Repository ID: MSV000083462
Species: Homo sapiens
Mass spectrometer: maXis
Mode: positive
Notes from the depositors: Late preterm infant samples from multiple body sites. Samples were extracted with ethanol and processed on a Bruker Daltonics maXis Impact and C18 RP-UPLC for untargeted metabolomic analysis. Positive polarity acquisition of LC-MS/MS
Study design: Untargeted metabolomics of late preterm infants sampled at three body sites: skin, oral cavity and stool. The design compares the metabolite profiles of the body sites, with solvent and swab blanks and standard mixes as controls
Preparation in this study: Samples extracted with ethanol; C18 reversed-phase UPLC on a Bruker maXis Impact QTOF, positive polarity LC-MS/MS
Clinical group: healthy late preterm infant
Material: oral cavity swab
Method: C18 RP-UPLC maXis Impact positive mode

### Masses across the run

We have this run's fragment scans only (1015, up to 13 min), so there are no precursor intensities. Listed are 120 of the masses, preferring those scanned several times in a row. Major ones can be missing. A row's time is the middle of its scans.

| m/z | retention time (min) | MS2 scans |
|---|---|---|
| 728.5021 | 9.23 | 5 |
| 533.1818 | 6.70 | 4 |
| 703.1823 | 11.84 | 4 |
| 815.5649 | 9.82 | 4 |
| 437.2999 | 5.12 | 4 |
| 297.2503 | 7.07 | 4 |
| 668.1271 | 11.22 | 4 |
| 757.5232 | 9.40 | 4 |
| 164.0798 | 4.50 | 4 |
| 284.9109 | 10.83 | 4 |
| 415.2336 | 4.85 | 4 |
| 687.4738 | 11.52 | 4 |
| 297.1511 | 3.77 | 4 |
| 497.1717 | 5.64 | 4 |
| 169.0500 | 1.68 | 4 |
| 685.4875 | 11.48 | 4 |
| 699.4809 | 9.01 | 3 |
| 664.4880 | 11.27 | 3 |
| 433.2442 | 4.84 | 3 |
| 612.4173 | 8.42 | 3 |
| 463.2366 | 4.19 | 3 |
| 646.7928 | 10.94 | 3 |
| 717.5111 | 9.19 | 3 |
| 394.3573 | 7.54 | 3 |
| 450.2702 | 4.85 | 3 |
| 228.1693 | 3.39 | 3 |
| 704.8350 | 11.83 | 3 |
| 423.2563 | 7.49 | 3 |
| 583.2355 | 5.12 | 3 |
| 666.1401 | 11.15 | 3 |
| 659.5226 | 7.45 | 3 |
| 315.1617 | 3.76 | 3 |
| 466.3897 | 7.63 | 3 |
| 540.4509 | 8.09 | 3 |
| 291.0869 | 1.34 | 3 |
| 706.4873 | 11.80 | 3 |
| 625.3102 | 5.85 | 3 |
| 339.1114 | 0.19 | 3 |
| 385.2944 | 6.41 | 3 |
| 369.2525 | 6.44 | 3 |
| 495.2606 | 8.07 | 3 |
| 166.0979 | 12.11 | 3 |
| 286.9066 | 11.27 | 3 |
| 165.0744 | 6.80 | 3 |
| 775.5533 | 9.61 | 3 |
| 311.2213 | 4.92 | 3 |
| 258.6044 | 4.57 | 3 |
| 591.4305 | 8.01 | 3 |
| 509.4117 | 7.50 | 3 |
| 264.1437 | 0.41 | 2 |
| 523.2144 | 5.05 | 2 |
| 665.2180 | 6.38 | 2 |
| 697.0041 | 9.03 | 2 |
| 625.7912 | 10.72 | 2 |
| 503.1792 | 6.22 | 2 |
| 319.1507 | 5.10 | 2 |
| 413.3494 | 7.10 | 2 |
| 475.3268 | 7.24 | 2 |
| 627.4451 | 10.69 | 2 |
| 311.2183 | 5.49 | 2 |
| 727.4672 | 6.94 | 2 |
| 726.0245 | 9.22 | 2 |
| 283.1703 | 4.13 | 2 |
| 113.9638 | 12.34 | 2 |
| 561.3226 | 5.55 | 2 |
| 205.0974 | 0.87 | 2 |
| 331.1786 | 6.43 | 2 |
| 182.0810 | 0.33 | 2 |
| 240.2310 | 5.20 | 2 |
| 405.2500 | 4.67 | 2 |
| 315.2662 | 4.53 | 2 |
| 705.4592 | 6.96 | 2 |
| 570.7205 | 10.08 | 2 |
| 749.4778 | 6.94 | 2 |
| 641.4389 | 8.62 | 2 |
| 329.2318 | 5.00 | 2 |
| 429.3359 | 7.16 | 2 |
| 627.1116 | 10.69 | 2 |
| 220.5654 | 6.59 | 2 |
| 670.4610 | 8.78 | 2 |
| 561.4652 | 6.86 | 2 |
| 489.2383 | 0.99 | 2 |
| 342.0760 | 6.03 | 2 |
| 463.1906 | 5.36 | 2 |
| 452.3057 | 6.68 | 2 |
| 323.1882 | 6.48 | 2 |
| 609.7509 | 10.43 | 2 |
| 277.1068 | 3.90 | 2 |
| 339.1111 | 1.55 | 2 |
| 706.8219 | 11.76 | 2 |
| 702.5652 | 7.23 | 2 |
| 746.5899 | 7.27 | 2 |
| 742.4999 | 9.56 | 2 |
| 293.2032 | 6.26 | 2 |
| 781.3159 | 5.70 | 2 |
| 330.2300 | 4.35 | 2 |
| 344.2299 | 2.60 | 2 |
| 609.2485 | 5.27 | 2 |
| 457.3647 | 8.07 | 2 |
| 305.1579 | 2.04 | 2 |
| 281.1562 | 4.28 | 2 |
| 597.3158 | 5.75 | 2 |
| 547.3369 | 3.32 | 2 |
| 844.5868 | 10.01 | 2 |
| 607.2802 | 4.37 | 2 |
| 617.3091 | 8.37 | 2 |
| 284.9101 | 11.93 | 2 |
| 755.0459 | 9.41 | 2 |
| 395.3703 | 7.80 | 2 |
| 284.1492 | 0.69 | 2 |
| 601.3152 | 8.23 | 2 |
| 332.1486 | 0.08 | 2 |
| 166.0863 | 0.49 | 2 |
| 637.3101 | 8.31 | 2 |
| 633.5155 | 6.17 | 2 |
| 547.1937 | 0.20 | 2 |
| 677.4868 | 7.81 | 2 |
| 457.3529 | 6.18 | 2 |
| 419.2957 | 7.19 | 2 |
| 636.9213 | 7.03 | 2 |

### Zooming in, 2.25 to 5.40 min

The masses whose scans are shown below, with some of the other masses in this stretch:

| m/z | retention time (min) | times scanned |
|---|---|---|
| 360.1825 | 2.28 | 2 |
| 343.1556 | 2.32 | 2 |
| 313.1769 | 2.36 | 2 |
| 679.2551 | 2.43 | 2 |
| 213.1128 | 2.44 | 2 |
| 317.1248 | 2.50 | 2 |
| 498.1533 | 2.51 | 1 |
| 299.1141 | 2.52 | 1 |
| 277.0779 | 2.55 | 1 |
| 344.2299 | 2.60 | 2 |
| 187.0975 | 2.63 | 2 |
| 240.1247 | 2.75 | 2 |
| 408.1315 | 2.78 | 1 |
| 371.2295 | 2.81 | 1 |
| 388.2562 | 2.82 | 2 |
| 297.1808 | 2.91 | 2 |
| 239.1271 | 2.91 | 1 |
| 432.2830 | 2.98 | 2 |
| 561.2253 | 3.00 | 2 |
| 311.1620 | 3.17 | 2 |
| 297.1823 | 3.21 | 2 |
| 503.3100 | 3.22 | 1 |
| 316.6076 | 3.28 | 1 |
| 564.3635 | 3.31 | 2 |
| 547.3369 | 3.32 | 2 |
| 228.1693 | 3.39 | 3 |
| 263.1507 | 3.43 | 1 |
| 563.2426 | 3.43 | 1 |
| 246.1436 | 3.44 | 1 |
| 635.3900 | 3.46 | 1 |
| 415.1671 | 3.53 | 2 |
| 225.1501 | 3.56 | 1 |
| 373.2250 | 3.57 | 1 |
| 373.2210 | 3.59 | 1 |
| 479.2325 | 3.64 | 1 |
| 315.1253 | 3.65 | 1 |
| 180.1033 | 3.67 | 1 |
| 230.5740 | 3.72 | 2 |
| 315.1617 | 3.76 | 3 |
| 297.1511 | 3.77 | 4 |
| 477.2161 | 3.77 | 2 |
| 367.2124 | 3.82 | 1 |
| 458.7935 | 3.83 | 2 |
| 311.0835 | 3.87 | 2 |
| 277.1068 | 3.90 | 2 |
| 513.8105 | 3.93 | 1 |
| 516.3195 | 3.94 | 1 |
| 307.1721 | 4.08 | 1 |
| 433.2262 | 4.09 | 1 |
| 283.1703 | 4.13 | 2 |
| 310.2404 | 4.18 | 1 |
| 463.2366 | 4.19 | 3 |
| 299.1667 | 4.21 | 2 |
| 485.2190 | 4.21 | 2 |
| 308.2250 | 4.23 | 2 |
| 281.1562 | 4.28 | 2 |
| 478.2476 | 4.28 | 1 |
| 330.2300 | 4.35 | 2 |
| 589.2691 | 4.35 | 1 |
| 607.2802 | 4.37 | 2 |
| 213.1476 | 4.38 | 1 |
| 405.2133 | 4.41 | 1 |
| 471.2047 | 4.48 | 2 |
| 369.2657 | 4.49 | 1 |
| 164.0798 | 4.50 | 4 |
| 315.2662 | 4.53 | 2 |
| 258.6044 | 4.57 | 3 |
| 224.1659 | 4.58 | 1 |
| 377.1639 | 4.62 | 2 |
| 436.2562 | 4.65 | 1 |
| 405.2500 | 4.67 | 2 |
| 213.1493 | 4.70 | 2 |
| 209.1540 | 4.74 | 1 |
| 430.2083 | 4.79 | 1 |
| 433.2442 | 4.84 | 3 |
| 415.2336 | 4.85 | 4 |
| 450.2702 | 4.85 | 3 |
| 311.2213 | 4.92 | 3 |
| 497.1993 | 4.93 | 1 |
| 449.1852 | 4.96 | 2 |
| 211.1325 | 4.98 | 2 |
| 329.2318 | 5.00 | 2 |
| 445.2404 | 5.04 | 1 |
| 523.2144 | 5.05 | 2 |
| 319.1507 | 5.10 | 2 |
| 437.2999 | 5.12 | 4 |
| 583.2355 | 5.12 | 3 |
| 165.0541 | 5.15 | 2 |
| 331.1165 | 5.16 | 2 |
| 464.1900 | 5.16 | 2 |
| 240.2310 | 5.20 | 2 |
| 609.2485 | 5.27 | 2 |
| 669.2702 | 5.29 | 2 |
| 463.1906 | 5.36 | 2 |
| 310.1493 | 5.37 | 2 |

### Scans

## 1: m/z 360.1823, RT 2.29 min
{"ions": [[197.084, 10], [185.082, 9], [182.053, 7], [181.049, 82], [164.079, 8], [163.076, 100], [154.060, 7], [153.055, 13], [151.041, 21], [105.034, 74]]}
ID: Tentatively Di(propylene glycol) dibenzoate, CC(COCC(C)OC(=O)c1ccccc1)OC(=O)c1ccccc1 (C20H22O5, [M+NH4]+). Likely class: Benzene and substituted derivatives.
Possible structures for C20H22O5 [M+NH4]+ (probability): Di(propylene glycol) dibenzoate, CC(COCC(C)OC(=O)c1ccccc1)OC(=O)c1ccccc1: 0.57 | 2-(2-benzoyloxypropoxy)propyl benzoate, CC(COC(=O)c1ccccc1)OCC(C)OC(=O)c1ccccc1: 0.14 | 2-(1-benzoyloxypropan-2-yloxy)propyl benzoate, CC(COC(=O)c1ccccc1)OC(C)COC(=O)c1ccccc1: 0.06 | 3-(3-benzoyloxypropoxy)propyl benzoate, O=C(OCCCOCCCOC(=O)c1ccccc1)c1ccccc1: 0.04 | none of these: 0.19
Annotated peaks: 105.034 = C7H5O+ | 151.041 = C8H7O3+ | 153.055 = C8H9O3+ | 163.076 = C10H11O2+ | 181.049 = C9H9O4+ | 185.082 = C9H13O4+ | 197.084 = C10H13O4+

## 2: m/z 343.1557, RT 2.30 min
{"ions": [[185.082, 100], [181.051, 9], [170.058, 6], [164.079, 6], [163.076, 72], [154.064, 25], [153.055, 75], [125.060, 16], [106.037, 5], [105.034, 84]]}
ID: [M+H]+ of C20H22O5; probably Di(propylene glycol) dibenzoate, CC(COCC(C)OC(=O)c1ccccc1)OC(=O)c1ccccc1 or a near isomer. Likely class: Benzene and substituted derivatives.
Possible structures for C20H22O5 [M+H]+ (probability): Di(propylene glycol) dibenzoate, CC(COCC(C)OC(=O)c1ccccc1)OC(=O)c1ccccc1: 0.39 | 2-(2-benzoyloxypropoxy)propyl benzoate, CC(COC(=O)c1ccccc1)OCC(C)OC(=O)c1ccccc1: 0.17 | 3-(3-benzoyloxypropoxy)propyl benzoate, O=C(OCCCOCCCOC(=O)c1ccccc1)c1ccccc1: 0.09 | 2-(1-benzoyloxypropan-2-yloxy)propyl benzoate, CC(COC(=O)c1ccccc1)OC(C)COC(=O)c1ccccc1: 0.04 | none of these: 0.31
Annotated peaks: 105.034 = C7H5O+ | 125.060 = C7H9O2+ | 153.055 = C8H9O3+ | 163.076 = C10H11O2+ | 181.051 = C9H9O4+ | 185.082 = C9H13O4+

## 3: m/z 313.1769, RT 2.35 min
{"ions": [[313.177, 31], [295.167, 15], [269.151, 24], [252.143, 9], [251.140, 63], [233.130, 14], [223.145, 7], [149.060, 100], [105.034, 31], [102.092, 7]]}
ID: Tentative formulas, best first: C15H25N2O5+, score 0.76. If right, neutral C15H24N2O5, [M+H]+. If C15H25N2O5+: fragment formulas: 295.167 C15H23N2O4+, 269.151 C13H21N2O4+, 251.140 C13H19N2O3+, 233.130 C13H17N2O2+, 223.145 C12H19N2O2+, 149.060 C9H9O2+, 105.034 C7H5O+, 102.092 C5H12NO+. Neutral losses: H2O to 295.167.

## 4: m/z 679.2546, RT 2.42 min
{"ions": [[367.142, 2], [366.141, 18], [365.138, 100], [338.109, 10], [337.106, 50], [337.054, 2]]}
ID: Tentative formulas, best first: C40H39O10+, score 0.18.

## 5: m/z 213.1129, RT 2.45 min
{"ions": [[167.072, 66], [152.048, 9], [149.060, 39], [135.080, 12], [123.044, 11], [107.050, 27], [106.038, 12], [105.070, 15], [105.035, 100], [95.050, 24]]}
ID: C11H17O4+; most likely C11H16O4 as [M+H]+. No structure assigned.
Possible structures for C11H16O4 [M+H]+ (probability): 4-(3-hydroxypropyl)-2,6-dimethoxyphenol, COc1cc(CCCO)cc(OC)c1O: 0.11 | 2-[2-hydroxyethoxy(phenyl)methoxy]ethanol, OCCOC(OCCO)c1ccccc1: 0.04 | none of these: 0.85
Annotated peaks: 95.050 = C6H7O+ | 105.035 = C7H5O+ | 105.070 = C8H9+ | 107.050 = C7H7O+ | 123.044 = C7H7O2+ (C4H10O2 lost) | 135.080 = C9H11O+ (C2H6O3 lost) | 149.060 = C9H9O2+ | 167.072 = C9H11O3+ (C2H6O lost)

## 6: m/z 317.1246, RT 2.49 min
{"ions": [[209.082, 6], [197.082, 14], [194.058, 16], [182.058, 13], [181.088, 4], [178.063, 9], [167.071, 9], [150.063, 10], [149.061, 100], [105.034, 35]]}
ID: Tentative composition C14H21O8+. The call may need more than this one scan.
Annotated peaks: 105.034 = C7H5O+ | 149.061 = C9H9O2+ | 167.071 = C9H11O3+ | 181.088 = C10H13O3+ | 197.082 = C10H13O4+ | 209.082 = C11H13O4+

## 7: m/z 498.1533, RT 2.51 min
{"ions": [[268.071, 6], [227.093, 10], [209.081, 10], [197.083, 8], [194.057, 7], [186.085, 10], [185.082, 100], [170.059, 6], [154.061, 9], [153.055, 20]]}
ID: Tentative composition C19H29N3NaO9S+. Another ion of the same compound would help confirm this.
Annotated peaks: 153.055 = C8H9O3+ | 185.082 = C9H13O4+

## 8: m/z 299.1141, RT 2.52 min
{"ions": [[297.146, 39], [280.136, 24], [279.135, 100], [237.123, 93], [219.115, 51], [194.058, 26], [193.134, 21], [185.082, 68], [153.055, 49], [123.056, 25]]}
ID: Tentative composition C14H19O7+. May be an in-source fragment. Much of the strong signal is not assigned to this ion.

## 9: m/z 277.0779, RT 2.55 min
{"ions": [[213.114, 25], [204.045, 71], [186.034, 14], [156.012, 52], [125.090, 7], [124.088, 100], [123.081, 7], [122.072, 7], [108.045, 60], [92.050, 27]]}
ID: C12H13N4O2S+; most likely C12H12N4O2S as [M+H]+. No structure assigned.
Annotated peaks: 92.050 = C6H6N+ | 108.045 = C6H6NO+ | 122.072 = C6H8N3+ | 123.081 = C8H11O+ | 124.088 = C6H10N3+ | 156.012 = C6H6NO2S+ | 186.034 = C6H8N3O2S+ (C6H5N lost) | 213.114 = C12H13N4+ (O2S lost)

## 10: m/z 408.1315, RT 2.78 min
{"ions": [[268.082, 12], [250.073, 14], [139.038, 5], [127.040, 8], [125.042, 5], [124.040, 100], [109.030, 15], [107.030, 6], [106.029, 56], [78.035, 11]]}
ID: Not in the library, but it fragments like Poliothrysoside (O=C(OCC1OC(Oc2ccc(O)cc2CO)C(O)C(O)C1O)c1ccccc1) offset by +0.9952 = +N -CH. So [M+H]+ of C19H21NO9. Treat the relationship as a lead only.
Annotated peaks: 78.035 = C5H4N+ | 106.029 = C6H4NO+ | 109.030 = C6H5O2+ | 124.040 = C6H6NO2+ | 127.040 = C6H7O3+ | 250.073 = C12H12NO5+ | 268.082 = C12H14NO6+

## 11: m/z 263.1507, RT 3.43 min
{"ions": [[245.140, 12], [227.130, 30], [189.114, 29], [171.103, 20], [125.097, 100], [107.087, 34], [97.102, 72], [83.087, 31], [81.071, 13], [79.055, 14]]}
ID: C12H22O6, [M+H]+: MG 9:1;O2 or an isomer (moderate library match). Class: monoacylglycerol.
Annotated peaks: 79.055 = C6H7+ | 81.071 = C6H9+ | 83.087 = C6H11+ | 97.102 = C7H13+ | 107.087 = C8H11+ | 125.097 = C8H13O+ | 171.103 = C9H15O3+ (C3H8O3 lost) | 189.114 = C9H17O4+ (C3H6O2 lost) | 227.130 = C12H19O4+ (2 H2O lost) | 245.140 = C12H21O5+ (H2O lost)

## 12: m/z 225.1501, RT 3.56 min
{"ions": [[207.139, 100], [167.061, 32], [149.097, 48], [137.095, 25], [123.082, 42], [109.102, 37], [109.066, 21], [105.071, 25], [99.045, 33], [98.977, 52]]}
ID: C13H21O3+; most likely C13H20O3 as [M+H]+. No structure assigned.
Annotated peaks: 99.045 = C5H7O2+ | 105.071 = C8H9+ | 109.066 = C7H9O+ | 109.102 = C8H13+ | 123.082 = C8H11O+ | 137.095 = C9H13O+ (C4H8O2 lost) | 149.097 = C10H13O+ (C3H8O2 lost) | 207.139 = C13H19O2+ (H2O lost)

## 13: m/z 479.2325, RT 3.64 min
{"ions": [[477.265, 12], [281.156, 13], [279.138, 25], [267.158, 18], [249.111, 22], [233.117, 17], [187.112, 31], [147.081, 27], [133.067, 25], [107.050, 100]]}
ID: C25H35O9+; most likely C25H34O9 as [M+H]+. No structure assigned.
Possible structures for C25H34O9 [M+H]+ (probability): OCC1OC(OC(CCc2ccc(O)cc2)CC(O)CCc2ccc(O)cc2)C(O)C(O)C1O: 0.09 | OCC1OC(OC(CCCCc2ccc(O)c(O)c2)CCc2ccc(O)cc2)C(O)C(O)C1O: 0.04 | none of these: 0.87
Annotated peaks: 107.050 = C7H7O+ | 133.067 = C9H9O+ | 147.081 = C10H11O+ | 187.112 = C13H15O+ | 233.117 = C14H17O3+ | 249.111 = C14H17O4+ | 267.158 = C15H23O4+ | 281.156 = C19H21O2+

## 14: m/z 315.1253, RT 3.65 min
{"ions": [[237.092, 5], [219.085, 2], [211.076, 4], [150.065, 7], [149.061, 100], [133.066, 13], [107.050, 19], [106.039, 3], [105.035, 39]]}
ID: Diethylene glycol dibenzoate, O=C(OCCOCCOC(=O)c1ccccc1)c1ccccc1; C18H18O5, [M+H]+. No standard was run. Likely class: Benzene and substituted derivatives.
Possible structures for C18H18O5 [M+H]+ (probability): Diethylene glycol dibenzoate, O=C(OCCOCCOC(=O)c1ccccc1)c1ccccc1: 0.90 | none of these: 0.10
Annotated peaks: 105.035 = C7H5O+ benzoyl | 107.050 = C7H7O+ | 133.066 = C9H9O+ | 149.061 = C9H9O2+ | 237.092 = C16H13O2+ (C2H6O3 lost)

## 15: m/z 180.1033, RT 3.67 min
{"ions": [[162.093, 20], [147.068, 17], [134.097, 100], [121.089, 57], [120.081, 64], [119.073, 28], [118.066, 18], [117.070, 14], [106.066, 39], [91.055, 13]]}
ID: C10H14NO2+; most likely C10H13NO2 as [M+H]+. No structure assigned.
Annotated peaks: 91.055 = C7H7+ (C3H7NO2 lost) | 106.066 = C7H8N+ (C3H6O2 lost) | 117.070 = C9H9+ (CH5NO2 lost) | 118.066 = C8H8N+ (C2H6O2 lost) | 120.081 = C8H10N+ (C2H4O2 lost) | 134.097 = C9H12N+ (CH2O2 lost) | 162.093 = C10H12NO+ (H2O lost)

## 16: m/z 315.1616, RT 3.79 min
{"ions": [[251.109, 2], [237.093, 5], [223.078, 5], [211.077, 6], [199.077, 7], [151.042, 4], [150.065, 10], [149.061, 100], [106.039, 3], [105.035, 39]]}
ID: C19H23O4+; most likely C19H22O4 as [M+H]+. No structure assigned. Likely class: Benzene and substituted derivatives.
Annotated peaks: 105.035 = C7H5O+ | 149.061 = C9H9O2+ | 199.077 = C13H11O2+ | 211.077 = C14H11O2+ | 237.093 = C16H13O2+

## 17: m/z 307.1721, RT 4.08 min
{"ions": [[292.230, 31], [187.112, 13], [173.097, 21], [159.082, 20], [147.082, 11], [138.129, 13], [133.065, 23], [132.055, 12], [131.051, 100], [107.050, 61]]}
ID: The ion is C21H23O2+.
Annotated peaks: 107.050 = C7H7O+ | 131.051 = C9H7O+ | 133.065 = C9H9O+ | 147.082 = C10H11O+ | 159.082 = C11H11O+ | 173.097 = C12H13O+ | 187.112 = C13H15O+

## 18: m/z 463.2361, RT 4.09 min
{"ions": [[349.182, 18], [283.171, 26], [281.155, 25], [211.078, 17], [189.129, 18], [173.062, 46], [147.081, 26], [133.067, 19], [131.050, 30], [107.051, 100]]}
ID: Tentative: 2-[1,7-bis(4-hydroxyphenyl)heptan-3-yloxy]-6-(hydroxymethyl)oxane-3,4,5-triol (C25H34O8, [M+H]+), OCC1OC(OC(CCCCc2ccc(O)cc2)CCc2ccc(O)cc2)C(O)C(O)C1O, or a close isomer.
Annotated peaks: 107.051 = C7H7O+ | 131.050 = C9H7O+ | 133.067 = C9H9O+ | 147.081 = C10H11O+ | 173.062 = C11H9O2+ | 189.129 = C13H17O+ | 283.171 = C19H23O2+ | 349.182 = C23H25O3+

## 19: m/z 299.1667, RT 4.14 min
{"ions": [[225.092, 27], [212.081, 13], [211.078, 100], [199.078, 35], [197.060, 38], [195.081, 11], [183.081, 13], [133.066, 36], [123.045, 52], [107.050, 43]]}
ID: The ion is C19H23O3+.
Annotated peaks: 107.050 = C7H7O+ | 123.045 = C7H7O2+ | 133.066 = C9H9O+ | 183.081 = C13H11O+ | 195.081 = C14H11O+ | 197.060 = C13H9O2+ | 199.078 = C13H11O2+ | 211.078 = C14H11O2+ (C5H12O lost) | 225.092 = C15H13O2+ (C4H10O lost)

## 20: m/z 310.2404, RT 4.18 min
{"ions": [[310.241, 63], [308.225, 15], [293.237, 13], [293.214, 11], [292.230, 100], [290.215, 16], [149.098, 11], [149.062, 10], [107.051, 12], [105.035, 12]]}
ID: Tentative composition C18H32NO3+.
Annotated peaks: 105.035 = C7H5O+ | 107.051 = C7H7O+ | 149.062 = C9H9O2+ | 149.098 = C10H13O+ | 292.230 = C18H30NO2+ (H2O lost) | 293.214 = C18H29O3+ (NH3 lost) | 310.241 = C18H32NO3+ (precursor)

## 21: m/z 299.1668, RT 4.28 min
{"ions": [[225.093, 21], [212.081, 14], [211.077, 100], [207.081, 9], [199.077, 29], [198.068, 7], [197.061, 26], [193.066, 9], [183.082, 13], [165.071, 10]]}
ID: The ion is C19H23O3+.
Annotated peaks: 165.071 = C13H9+ | 183.082 = C13H11O+ | 197.061 = C13H9O2+ | 199.077 = C13H11O2+ | 211.077 = C14H11O2+ (C5H12O lost) | 225.093 = C15H13O2+ (C4H10O lost)

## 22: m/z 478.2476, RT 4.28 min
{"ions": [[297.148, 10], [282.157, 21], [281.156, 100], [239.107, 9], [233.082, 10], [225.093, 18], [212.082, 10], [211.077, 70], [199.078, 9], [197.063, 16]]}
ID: C25H36NO8+; most likely C25H32O8 as [M+NH4]+. No structure assigned.
Annotated peaks: 197.063 = C13H9O2+ | 199.078 = C13H11O2+ | 211.077 = C14H11O2+ | 225.093 = C15H13O2+ | 233.082 = C13H13O4+ | 239.107 = C16H15O2+ | 281.156 = C19H21O2+ | 297.148 = C19H21O3+

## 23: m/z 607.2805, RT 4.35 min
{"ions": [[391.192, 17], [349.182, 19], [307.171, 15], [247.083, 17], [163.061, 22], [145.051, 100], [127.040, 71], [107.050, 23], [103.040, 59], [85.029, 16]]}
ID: C31H43O12+; most likely C31H42O12 as [M+H]+. No structure assigned.
Possible structures for C31H42O12 [M+H]+ (probability): CC(O)(CC(=O)O)CC(=O)OCC1OC(OC(CCCCc2ccc(O)cc2)CCc2ccc(O)cc2)C(O)C(O)C1O (in silico): 0.13 | none of these: 0.87
Annotated peaks: 85.029 = C4H5O2+ | 103.040 = C4H7O3+ | 107.050 = C7H7O+ | 127.040 = C6H7O3+ | 145.051 = C6H9O4+ | 163.061 = C6H11O5+ | 247.083 = C10H15O7+ | 307.171 = C21H23O2+ | 349.182 = C23H25O3+

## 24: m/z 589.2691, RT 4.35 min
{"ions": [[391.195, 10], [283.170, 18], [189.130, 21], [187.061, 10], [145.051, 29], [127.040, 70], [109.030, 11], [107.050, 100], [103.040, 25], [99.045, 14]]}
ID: Elutes with scan 23, and together they fit one molecule, C31H42O12, as [M+H]+ there and [M+H-H2O]+ here. So this ion is probably C31H41O11+.
Annotated peaks: 99.045 = C5H7O2+ | 103.040 = C4H7O3+ | 107.050 = C7H7O+ | 109.030 = C6H5O2+ | 127.040 = C6H7O3+ | 145.051 = C6H9O4+ | 187.061 = C8H11O5+ | 189.130 = C13H17O+ | 283.170 = C19H23O2+

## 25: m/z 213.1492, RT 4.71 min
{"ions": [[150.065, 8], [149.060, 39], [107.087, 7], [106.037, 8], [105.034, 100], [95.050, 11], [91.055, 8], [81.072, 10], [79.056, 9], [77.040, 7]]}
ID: The ion is C12H21O3+.
Annotated peaks: 77.040 = C6H5+ | 79.056 = C6H7+ | 81.072 = C6H9+ | 91.055 = C7H7+ | 95.050 = C6H7O+ | 105.034 = C7H5O+ | 107.087 = C8H11+

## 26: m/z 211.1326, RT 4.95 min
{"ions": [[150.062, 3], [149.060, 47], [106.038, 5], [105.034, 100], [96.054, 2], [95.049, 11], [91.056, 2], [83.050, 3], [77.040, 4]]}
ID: C12H19O3+; most likely C12H18O3 as [M+H]+. No structure assigned. A better scan would help confirm this.
Annotated peaks: 77.040 = C6H5+ | 95.049 = C6H7O+ | 105.034 = C7H5O+ | 149.060 = C9H9O2+

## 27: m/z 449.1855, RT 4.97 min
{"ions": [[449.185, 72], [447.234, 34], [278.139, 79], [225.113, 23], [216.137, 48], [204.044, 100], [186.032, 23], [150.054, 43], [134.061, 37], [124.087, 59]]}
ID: Tentative composition C21H30NaO9+. A better scan would help confirm this.

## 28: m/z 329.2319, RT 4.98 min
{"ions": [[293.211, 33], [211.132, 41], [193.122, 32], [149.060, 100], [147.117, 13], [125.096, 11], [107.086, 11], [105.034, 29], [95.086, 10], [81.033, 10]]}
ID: Tentatively the lipid FA 18:2;O3 (C18H32O5, [M+H]+).
Annotated peaks: 81.033 = C5H5O+ | 95.086 = C7H11+ | 105.034 = C7H5O+ | 107.086 = C8H11+ | 125.096 = C8H13O+ | 147.117 = C11H15+ | 149.060 = C9H9O2+ | 211.132 = C12H19O3+ | 293.211 = C18H29O3+ (2 H2O lost)

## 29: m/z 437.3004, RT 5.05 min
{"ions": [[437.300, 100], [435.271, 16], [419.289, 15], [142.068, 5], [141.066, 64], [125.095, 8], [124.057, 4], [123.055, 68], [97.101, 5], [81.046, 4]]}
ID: Neutral losses: H2O to 419.289. Fragments with one fitting formula: 97.101 C7H13+, 81.046 C4H5N2+.

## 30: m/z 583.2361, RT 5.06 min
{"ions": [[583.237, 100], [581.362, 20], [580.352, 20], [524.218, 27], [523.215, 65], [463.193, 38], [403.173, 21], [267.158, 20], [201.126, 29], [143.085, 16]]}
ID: Tentative composition C26H40NaO13+.
Annotated peaks: 403.173 = C20H28NaO7+ | 463.193 = C22H32NaO9+ | 523.215 = C24H36NaO11+ (C2H4O2 lost) | 583.237 = C26H40NaO13+ (precursor)

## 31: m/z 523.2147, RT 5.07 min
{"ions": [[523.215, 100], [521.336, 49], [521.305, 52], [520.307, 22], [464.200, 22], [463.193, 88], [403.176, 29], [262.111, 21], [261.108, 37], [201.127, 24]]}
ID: C24H36NaO11+; most likely C24H36O11 as [M+Na]+. No structure assigned.
Annotated peaks: 463.193 = C22H32NaO9+ (C2H4O2 lost) | 523.215 = C24H36NaO11+ (precursor)

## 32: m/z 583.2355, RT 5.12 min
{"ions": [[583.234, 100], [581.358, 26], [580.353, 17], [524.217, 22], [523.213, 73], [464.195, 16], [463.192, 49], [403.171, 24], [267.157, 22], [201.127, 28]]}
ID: Tentative composition C26H40NaO13+.
Annotated peaks: 403.171 = C20H28NaO7+ | 463.192 = C22H32NaO9+ | 523.213 = C24H36NaO11+ (C2H4O2 lost) | 583.234 = C26H40NaO13+ (precursor)

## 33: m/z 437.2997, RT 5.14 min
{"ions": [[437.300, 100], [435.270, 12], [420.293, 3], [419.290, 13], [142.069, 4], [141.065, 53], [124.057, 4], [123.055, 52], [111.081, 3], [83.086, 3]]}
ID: Neutral losses: H2O to 419.290. Fragments with one fitting formula: 83.086 C6H11+.

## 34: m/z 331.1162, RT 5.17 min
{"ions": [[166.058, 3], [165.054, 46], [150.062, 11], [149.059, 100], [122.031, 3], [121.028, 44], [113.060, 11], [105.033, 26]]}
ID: C18H19O6+; most likely C18H18O6 as [M+H]+. No structure assigned. Likely class: Benzene and substituted derivatives.
Possible structures for C18H18O6 [M+H]+ (probability): O=C(OCCOCCOC(=O)c1ccc(O)cc1)c1ccccc1 (in silico): 0.16 | O=C(OCCOCCOC(=O)c1ccccc1O)c1ccccc1 (in silico): 0.03 | none of these: 0.81
Annotated peaks: 105.033 = C7H5O+ | 113.060 = C6H9O2+ | 121.028 = C7H5O2+ | 149.059 = C9H9O2+ | 165.054 = C9H9O3+

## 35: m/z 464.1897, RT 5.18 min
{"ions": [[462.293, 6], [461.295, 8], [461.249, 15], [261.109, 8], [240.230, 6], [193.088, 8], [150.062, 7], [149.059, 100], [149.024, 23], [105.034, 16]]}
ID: C23H30NO9+; most likely C23H26O9 as [M+NH4]+. No structure assigned. Likely class: Benzene and substituted derivatives. A better scan would help confirm this.
Possible structures for C23H26O9 [M+NH4]+ (probability): O=C(OCCOCCOC(=O)c1ccccc1C(=O)OCCOCCO)c1ccccc1 (in silico): 0.07 | O=C(OCCOCCOCCOCCOC(=O)c1ccccc1C(=O)O)c1ccccc1 (in silico): 0.07 | none of these: 0.86
Annotated peaks: 105.034 = C7H5O+ | 149.024 = C8H5O3+ | 149.059 = C9H9O2+ | 193.088 = C11H13O3+

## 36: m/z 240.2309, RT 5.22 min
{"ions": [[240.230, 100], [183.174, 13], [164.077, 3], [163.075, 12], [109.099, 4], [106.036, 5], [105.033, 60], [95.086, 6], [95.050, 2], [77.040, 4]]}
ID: The ion is C15H30NO+. A better scan would help confirm this.

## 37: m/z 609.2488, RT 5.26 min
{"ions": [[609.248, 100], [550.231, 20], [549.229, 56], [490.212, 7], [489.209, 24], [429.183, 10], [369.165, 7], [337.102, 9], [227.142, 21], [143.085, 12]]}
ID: C28H42NaO13+; most likely C28H42O13 as [M+Na]+. No structure assigned. A better scan would help confirm this.
Annotated peaks: 337.102 = C9H21O13+ | 549.229 = C26H38NaO11+ (C2H4O2 lost) | 609.248 = C28H42NaO13+ (precursor)

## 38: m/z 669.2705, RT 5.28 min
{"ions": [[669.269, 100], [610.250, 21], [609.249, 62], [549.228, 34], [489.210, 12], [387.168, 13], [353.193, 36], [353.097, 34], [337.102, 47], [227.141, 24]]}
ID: Tentative composition C30H46NaO15+. A better scan would help confirm this.
Annotated peaks: 227.141 = C14H20NaO+ | 489.210 = C24H34NaO9+ | 549.228 = C26H38NaO11+ | 609.249 = C28H42NaO13+ (C2H4O2 lost) | 669.269 = C30H46NaO15+ (precursor)

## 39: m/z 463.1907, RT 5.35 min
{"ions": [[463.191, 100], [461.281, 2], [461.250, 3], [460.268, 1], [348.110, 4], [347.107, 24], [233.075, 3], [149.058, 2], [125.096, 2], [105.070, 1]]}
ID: Tentative composition C22H32NaO9+. A better scan would help confirm this.

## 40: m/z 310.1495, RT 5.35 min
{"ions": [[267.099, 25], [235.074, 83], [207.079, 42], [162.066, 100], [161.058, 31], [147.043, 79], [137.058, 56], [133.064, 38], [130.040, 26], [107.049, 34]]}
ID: Likely calcium adduct ion: CaC12H30O4S+.

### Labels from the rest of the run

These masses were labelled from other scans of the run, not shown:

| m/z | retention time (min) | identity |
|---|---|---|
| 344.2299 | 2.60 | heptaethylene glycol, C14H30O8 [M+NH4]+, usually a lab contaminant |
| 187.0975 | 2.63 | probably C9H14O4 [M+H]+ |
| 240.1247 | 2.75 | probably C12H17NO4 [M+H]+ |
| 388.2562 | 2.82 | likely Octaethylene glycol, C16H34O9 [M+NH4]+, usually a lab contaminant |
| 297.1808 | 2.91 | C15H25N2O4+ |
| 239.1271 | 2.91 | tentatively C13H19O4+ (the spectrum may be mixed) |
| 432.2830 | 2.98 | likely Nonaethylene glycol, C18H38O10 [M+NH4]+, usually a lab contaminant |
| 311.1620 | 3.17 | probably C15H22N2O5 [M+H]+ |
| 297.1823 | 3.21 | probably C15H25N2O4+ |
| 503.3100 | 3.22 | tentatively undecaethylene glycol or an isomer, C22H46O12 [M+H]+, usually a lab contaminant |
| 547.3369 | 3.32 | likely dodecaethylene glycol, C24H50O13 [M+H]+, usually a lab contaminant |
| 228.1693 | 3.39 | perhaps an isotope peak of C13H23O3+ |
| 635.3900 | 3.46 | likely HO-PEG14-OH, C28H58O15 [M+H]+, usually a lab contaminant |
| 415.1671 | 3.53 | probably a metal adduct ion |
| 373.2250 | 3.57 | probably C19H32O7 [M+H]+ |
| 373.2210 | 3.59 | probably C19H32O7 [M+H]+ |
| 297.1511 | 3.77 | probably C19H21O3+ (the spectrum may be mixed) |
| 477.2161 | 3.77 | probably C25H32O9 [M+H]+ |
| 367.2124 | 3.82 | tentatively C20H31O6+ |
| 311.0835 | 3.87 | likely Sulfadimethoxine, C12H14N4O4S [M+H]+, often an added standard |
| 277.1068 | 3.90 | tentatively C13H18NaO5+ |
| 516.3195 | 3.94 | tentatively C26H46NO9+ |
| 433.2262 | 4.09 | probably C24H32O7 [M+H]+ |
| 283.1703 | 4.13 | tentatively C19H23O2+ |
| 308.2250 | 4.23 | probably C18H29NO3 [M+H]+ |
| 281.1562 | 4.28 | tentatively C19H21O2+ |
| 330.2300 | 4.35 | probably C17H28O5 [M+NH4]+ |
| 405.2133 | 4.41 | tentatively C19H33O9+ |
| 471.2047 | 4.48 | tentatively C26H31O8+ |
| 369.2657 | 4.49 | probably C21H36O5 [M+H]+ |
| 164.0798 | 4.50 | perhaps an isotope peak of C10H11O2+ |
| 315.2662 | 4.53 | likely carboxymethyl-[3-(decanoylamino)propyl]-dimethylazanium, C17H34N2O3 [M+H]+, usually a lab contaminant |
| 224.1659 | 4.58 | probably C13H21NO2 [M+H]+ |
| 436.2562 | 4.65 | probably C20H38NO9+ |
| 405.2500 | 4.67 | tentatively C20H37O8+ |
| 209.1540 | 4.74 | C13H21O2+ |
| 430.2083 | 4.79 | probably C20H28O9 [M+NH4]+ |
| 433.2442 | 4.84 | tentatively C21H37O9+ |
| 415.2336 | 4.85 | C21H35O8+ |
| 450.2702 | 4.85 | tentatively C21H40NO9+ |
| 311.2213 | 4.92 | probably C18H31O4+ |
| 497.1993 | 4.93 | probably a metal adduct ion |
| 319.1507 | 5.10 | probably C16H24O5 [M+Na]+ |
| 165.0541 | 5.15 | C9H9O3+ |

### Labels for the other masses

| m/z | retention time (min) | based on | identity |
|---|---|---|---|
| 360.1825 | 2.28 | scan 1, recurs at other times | tentatively Di(propylene glycol) dibenzoate, C20H22O5 [M+NH4]+, usually a lab contaminant (perhaps background, or a peak's tail) |
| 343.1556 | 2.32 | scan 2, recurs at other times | likely Di(propylene glycol) dibenzoate or an isomer, C20H22O5 [M+H]+, usually a lab contaminant (perhaps background, or a peak's tail) |
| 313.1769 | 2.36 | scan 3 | unlabelled |
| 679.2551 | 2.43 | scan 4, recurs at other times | unlabelled (perhaps background, or a peak's tail) |
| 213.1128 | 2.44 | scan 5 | probably C11H16O4 [M+H]+ |
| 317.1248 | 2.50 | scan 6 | tentatively C14H21O8+ |
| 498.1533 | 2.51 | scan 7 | tentatively C19H29N3NaO9S+ |
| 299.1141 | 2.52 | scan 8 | tentatively C14H19O7+ (the spectrum may be mixed) |
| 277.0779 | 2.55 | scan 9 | probably C12H12N4O2S [M+H]+ |
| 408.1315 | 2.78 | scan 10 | probably C19H21NO9 [M+H]+ |
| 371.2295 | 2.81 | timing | probably [M+H]+ of the molecule that gives 388.2562 (likely Octaethylene glycol), usually a lab contaminant |
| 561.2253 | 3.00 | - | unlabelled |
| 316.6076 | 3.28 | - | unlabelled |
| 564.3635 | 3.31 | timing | probably [M+NH4]+ of the molecule that gives 547.3369 (likely dodecaethylene glycol), usually a lab contaminant |
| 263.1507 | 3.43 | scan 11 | tentatively MG 9:1;O2 or an isomer, C12H22O6 [M+H]+ |
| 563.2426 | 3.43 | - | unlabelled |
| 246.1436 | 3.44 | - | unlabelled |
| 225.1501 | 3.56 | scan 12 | probably C13H20O3 [M+H]+ |
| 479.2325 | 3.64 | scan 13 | probably C25H34O9 [M+H]+ |
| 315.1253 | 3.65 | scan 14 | Diethylene glycol dibenzoate, C18H18O5 [M+H]+, usually a lab contaminant |
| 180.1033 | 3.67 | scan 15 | probably C10H13NO2 [M+H]+ |
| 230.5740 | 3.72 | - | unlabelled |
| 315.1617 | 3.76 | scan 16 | probably C19H22O4 [M+H]+ |
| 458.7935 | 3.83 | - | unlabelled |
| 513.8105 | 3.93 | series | likely a PEG-type polymer or detergent, one of a series 44.026 Da apart in neutral mass |
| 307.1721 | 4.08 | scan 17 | C21H23O2+ |
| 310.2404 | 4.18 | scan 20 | tentatively C18H32NO3+ |
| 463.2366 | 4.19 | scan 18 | tentatively 2-[1,7-bis(4-hydroxyphenyl)heptan-3-yloxy]-6-(hydroxymethyl)oxane-3,4,5-triol or an isomer, C25H34O8 [M+H]+ |
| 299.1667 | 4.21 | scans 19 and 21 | C19H23O3+ |
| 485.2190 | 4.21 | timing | probably [M+Na]+ of the molecule that gives 463.2366 (C25H34O8) |
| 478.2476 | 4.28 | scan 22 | probably C25H32O8 [M+NH4]+ |
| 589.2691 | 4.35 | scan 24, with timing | probably [M+H-H2O]+ of the molecule that gives 607.2802 (C31H42O12) |
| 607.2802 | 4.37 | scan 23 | probably C31H42O12 [M+H]+ |
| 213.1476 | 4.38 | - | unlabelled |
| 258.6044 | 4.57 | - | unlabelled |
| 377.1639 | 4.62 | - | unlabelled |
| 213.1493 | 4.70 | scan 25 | C12H21O3+ |
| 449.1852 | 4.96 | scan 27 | tentatively C21H30NaO9+ |
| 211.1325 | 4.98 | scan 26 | probably C12H18O3 [M+H]+ |
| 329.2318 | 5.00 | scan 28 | tentatively FA 18:2;O3, C18H32O5 [M+H]+ |
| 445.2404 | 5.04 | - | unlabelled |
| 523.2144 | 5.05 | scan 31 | probably C24H36O11 [M+Na]+ |
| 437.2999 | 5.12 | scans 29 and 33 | unlabelled |
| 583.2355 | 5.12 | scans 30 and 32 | tentatively C26H40NaO13+ |
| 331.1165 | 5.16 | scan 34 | probably C18H18O6 [M+H]+ |
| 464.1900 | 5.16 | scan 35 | probably C23H26O9 [M+NH4]+ |
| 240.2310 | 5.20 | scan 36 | probably C15H30NO+ |
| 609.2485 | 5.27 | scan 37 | probably C28H42O13 [M+Na]+ |
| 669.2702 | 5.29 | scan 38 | tentatively C30H46NaO15+ |
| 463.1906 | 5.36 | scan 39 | tentatively C22H32NaO9+ |
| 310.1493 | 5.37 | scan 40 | probably a calcium adduct ion |

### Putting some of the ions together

- At 2.82 min, 2 masses probably come from one molecule, likely Octaethylene glycol (C16H34O9), usually a lab contaminant: 388.2562 [M+NH4]+ and 371.2295 [M+H]+.
- At 3.32 min, 2 masses probably come from one molecule, likely dodecaethylene glycol (C24H50O13), usually a lab contaminant: 547.3369 [M+H]+ and 564.3635 [M+NH4]+.
- At 4.19 min, 2 masses probably come from one molecule, tentatively 2-[1,7-bis(4-hydroxyphenyl)heptan-3-yloxy]-6-(hydroxymethyl)oxane-3,4,5-triol or an isomer (C25H34O8): 463.2366 [M+H]+ and 485.2190 [M+Na]+.
- At 4.37 min, 2 masses probably come from one molecule, C31H42O12: 607.2802 [M+H]+ and 589.2691 [M+H-H2O]+.